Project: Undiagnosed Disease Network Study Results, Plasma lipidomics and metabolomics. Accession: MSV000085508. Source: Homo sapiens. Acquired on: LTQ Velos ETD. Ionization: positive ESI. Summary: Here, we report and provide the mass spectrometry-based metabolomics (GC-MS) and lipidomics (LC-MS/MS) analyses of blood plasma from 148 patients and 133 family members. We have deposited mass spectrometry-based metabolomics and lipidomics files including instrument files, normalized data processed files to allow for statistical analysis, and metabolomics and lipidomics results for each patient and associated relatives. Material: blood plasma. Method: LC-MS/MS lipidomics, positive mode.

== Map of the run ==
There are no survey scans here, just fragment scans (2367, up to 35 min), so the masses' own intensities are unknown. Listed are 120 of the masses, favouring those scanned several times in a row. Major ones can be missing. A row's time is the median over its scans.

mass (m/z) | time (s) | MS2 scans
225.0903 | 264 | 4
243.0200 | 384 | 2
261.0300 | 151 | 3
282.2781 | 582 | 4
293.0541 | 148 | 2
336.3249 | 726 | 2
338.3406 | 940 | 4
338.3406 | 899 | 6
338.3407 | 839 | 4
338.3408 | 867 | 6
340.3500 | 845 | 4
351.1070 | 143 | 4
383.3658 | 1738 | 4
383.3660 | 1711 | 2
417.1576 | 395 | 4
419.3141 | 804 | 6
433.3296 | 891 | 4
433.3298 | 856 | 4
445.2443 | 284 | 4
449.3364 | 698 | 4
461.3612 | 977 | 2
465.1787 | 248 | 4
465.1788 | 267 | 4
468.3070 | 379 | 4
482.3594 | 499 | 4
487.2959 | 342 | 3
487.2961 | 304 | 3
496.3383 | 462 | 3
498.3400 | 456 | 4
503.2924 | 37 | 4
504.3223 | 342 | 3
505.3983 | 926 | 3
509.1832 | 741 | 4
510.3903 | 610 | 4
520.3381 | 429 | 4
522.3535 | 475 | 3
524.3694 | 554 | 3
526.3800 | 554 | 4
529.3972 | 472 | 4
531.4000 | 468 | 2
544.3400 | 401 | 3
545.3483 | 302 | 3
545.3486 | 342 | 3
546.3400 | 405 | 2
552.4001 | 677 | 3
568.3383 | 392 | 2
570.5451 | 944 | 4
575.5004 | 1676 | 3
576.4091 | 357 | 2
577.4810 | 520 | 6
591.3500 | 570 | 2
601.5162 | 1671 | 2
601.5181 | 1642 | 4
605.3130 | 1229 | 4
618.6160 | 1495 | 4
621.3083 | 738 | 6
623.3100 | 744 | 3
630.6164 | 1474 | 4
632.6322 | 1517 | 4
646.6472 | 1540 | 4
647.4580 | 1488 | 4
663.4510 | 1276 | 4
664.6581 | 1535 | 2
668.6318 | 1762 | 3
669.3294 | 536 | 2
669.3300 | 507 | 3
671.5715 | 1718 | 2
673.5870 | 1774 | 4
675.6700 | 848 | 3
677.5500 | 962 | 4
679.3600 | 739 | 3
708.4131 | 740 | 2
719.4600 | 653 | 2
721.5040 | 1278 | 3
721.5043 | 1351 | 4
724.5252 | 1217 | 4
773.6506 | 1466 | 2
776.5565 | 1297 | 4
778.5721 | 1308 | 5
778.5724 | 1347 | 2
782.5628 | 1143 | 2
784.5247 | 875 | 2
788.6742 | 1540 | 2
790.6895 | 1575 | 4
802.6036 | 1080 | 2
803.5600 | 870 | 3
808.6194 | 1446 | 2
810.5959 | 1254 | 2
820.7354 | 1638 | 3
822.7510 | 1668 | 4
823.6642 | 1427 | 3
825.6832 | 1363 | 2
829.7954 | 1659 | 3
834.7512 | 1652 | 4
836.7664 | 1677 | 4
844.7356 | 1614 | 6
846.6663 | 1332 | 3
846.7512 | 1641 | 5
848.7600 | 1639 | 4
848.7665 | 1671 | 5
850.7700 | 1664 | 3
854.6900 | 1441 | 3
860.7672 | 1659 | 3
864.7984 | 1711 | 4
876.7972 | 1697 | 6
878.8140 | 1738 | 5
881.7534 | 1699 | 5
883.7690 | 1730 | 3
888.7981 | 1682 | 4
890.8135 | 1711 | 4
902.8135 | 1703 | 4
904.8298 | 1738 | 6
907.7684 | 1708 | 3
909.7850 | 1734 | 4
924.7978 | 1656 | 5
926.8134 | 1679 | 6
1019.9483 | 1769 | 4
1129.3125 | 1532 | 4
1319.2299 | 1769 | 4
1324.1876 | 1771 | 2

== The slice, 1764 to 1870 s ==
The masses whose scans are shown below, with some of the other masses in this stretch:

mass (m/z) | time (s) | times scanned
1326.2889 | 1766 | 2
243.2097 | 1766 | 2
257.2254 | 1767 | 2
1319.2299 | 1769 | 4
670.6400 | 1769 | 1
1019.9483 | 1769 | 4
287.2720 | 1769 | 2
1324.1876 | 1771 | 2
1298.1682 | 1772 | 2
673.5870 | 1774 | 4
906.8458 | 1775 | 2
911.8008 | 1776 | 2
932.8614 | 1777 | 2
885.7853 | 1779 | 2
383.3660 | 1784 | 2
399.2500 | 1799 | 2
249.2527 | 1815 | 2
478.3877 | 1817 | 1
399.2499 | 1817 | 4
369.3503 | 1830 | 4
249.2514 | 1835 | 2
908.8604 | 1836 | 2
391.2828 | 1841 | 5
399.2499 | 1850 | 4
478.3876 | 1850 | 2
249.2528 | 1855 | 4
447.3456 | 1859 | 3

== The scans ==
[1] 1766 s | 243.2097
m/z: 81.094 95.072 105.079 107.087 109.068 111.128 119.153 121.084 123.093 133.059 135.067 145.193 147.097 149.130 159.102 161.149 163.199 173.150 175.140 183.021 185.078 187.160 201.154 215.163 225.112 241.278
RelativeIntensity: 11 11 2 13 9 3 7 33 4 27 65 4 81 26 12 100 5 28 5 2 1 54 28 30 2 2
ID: Composition C18H27+; not identified further. This scan alone may not settle the call. Much of the strong signal is not assigned to this ion.

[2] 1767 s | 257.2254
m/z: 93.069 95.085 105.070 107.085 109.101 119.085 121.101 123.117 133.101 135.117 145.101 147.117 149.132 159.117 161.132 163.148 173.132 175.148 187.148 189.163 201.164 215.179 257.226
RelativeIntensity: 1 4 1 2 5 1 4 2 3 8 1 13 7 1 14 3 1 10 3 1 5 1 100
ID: Composition C19H29+; not identified further. Estimated probability 1.00.
Annotated peaks:
- m/z 93.069 C7H9+
- m/z 95.085 C7H11+
- m/z 105.070 C8H9+
- m/z 107.085 C8H11+
- m/z 109.101 C8H13+
- m/z 119.085 C9H11+
- m/z 121.101 C9H13+
- m/z 123.117 C9H15+
- m/z 133.101 C10H13+
- m/z 135.117 C10H15+
- m/z 145.101 C11H13+
- m/z 147.117 C11H15+
- m/z 149.132 C11H17+
- m/z 159.117 C12H15+ (loss of C7H14)
- m/z 161.132 C12H17+ (loss of C7H12)
- m/z 163.148 C12H19+ (loss of C7H10)
- m/z 173.132 C13H17+ (loss of C6H12)
- m/z 175.148 C13H19+ (loss of C6H10)
- m/z 187.148 C14H19+ (loss of C5H10)
- m/z 189.163 C14H21+ (loss of C5H8)
- m/z 201.164 C15H21+ (loss of C4H8)
- m/z 215.179 C16H23+ (loss of C3H6)
- m/z 257.226 C19H29+ precursor

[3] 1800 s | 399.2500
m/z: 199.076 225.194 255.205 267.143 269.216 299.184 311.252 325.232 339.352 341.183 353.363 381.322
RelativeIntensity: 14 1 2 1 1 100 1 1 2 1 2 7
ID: Composition C18H40O7P+; not identified further. This scan alone may not settle the call.

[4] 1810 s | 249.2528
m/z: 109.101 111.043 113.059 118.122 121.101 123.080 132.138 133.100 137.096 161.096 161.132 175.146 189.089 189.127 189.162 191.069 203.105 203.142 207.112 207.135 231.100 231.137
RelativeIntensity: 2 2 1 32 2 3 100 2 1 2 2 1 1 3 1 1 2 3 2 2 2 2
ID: Low-mass fragments fit 132.138 C7H18NO+, 118.122 C6H16NO+. No confident formula. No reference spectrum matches.

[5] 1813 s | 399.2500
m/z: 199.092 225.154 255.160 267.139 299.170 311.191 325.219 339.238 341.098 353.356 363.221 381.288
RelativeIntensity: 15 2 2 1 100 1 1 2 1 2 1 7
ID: Composition C18H40O7P+; not identified further. This scan alone may not settle the call. Much of the strong signal is not assigned to this ion.

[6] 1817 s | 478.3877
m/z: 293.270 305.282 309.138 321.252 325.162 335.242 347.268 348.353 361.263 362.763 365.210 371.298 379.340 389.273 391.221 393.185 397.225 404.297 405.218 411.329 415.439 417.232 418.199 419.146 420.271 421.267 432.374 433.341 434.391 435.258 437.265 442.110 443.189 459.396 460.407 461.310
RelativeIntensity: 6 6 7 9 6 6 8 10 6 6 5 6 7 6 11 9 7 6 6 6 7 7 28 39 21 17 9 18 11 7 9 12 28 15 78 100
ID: Tentative composition C29H52NO4+. This scan alone may not settle the call.

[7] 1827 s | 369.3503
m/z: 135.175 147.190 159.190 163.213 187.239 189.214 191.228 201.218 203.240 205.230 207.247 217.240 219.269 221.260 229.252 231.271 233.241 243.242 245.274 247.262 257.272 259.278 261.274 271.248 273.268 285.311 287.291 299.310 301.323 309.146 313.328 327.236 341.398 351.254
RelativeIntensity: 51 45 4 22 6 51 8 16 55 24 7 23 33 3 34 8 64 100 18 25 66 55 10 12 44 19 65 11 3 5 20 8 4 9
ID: Composition C27H45+; not identified further. This scan alone may not settle the call. Much of the strong signal is not assigned to this ion.

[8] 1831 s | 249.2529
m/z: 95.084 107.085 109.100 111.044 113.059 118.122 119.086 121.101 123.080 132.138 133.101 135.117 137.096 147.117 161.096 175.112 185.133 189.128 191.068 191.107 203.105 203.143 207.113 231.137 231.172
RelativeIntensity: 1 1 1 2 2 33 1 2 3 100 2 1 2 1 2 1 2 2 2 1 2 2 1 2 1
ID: Low-mass fragments fit 132.138 C7H18NO+, 118.122 C6H16NO+. No confident formula. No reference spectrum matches.

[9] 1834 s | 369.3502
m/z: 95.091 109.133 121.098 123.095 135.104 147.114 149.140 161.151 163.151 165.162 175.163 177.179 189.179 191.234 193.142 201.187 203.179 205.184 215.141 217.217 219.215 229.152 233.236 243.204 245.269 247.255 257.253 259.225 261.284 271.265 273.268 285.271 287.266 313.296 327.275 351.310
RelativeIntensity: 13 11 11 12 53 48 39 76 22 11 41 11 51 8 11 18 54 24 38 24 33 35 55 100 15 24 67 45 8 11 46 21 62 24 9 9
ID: Tentative composition C27H45+. This scan alone may not settle the call. Much of the strong signal is not assigned to this ion.

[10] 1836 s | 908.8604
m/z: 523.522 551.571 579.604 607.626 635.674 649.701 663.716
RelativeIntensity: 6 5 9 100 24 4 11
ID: Tentative composition C57H114NO6+. Estimated probability 0.80.
Annotated peaks:
- m/z 579.604 C39H79O2+

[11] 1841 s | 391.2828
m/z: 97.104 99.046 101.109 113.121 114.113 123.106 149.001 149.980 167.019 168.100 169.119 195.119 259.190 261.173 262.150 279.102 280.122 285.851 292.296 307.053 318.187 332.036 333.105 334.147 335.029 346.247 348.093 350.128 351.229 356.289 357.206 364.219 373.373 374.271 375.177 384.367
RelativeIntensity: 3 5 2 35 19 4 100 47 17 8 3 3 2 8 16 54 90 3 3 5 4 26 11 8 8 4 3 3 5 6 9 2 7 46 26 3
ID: Composition C24H39O4+; not identified further. This scan alone may not settle the call. Much of the strong signal is not assigned to this ion.

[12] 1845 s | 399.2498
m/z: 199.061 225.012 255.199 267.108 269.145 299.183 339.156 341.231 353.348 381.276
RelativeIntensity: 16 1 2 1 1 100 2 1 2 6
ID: Composition C18H40O7P+; not identified further. This scan alone may not settle the call.

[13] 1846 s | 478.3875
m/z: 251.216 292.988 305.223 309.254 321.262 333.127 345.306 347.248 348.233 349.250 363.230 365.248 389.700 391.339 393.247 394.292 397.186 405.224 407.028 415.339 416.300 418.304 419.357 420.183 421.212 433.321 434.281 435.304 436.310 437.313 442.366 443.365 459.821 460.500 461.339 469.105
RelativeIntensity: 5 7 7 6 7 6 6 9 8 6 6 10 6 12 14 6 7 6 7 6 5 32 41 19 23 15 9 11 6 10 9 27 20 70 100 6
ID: Tentative composition C29H52NO4+. This scan alone may not settle the call.

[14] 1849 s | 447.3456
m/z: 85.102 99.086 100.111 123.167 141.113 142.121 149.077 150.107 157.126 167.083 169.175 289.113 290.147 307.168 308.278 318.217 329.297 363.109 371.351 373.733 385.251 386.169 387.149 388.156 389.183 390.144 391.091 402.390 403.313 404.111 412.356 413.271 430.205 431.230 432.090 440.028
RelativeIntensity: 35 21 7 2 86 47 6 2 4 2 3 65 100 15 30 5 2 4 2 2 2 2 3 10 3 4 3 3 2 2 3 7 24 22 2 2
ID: Tentative composition C28H47O4+. This scan alone may not settle the call. Much of the strong signal is not assigned to this ion.

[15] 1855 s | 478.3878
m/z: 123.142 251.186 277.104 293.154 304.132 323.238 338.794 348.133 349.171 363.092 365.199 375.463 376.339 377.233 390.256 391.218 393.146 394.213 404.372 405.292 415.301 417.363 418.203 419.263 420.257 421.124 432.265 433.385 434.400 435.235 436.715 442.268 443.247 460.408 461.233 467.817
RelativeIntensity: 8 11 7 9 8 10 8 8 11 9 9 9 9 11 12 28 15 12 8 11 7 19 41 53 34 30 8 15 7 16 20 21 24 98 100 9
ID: Tentative composition C29H52NO4+.

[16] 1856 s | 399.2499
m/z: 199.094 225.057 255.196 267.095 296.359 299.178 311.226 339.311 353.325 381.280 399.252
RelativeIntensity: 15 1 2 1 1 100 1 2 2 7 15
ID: [M+H]+ of C18H39O7P, probably Tri(butoxyethyl)phosphate, CCCCOCCOP(=O)(OCCOCCCC)OCCOCCCC. This scan alone may not settle the call. Estimated probability 0.85.
Annotated peaks:
- m/z 299.178 C16H28O3P+
- m/z 399.252 C18H40O7P+ precursor
Candidates for C18H39O7P [M+H]+, with the chance of each:
- 0.85 Tri(butoxyethyl)phosphate, CCCCOCCOP(=O)(OCCOCCCC)OCCOCCCC
- 0.15 something else

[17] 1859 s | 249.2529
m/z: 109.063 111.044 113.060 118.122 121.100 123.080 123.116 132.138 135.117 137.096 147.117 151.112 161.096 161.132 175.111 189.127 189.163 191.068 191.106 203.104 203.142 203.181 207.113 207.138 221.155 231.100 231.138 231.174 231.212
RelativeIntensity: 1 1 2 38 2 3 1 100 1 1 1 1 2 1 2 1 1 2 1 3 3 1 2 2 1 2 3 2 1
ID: Low-mass fragments fit 132.138 C7H18NO+, 118.122 C6H16NO+. No confident formula. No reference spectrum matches.

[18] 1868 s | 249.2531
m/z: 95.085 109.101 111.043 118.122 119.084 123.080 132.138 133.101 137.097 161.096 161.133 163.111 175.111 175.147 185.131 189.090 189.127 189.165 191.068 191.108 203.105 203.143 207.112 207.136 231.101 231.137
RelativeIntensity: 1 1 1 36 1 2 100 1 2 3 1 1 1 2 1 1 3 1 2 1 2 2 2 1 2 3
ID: Low-mass fragments fit 132.138 C7H18NO+, 118.122 C6H16NO+. No confident formula. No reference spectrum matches.

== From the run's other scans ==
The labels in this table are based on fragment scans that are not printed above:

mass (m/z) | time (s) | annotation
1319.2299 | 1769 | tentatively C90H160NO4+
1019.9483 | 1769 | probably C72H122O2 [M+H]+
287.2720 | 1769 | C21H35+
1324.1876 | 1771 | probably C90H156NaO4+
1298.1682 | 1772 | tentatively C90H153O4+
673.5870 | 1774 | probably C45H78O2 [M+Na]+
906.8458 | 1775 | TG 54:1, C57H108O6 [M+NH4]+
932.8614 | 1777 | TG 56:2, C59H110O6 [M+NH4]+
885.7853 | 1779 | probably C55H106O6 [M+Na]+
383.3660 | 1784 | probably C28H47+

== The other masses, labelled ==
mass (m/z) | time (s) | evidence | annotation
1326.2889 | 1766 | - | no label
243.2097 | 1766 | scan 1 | probably C18H27+ (the spectrum may be mixed)
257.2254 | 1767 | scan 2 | C19H29+
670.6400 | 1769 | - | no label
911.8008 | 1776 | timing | probably [M+Na]+ of the molecule that gives 906.8458 (TG 54:1)
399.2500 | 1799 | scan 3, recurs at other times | probably C18H40O7P+ (perhaps background, or a peak's tail)
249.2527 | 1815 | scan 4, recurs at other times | no label (perhaps background, or a peak's tail)
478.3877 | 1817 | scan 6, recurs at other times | tentatively C29H52NO4+ (perhaps background, or a peak's tail)
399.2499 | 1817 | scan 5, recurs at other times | probably C18H40O7P+ (the spectrum may be mixed) (perhaps background, or a peak's tail)
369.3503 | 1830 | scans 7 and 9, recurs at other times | probably C27H45+ (the spectrum may be mixed) (perhaps background, or a peak's tail)
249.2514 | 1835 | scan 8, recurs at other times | no label (perhaps background, or a peak's tail)
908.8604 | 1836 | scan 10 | tentatively C57H114NO6+
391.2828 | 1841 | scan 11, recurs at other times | probably C24H39O4+ (the spectrum may be mixed) (perhaps background, or a peak's tail)
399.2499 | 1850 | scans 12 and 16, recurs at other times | likely Tri(butoxyethyl)phosphate, C18H39O7P [M+H]+, usually a lab contaminant (perhaps background, or a peak's tail)
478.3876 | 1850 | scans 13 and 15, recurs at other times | tentatively C29H52NO4+ (perhaps background, or a peak's tail)
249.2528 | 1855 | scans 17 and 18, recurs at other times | no label (perhaps background, or a peak's tail)
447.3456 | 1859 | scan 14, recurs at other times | tentatively C28H47O4+ (the spectrum may be mixed) (perhaps background, or a peak's tail)

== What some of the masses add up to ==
- At 1775 s, 2 masses probably come from one molecule, TG 54:1 (C57H108O6): 906.8458 [M+NH4]+ and 911.8008 [M+Na]+.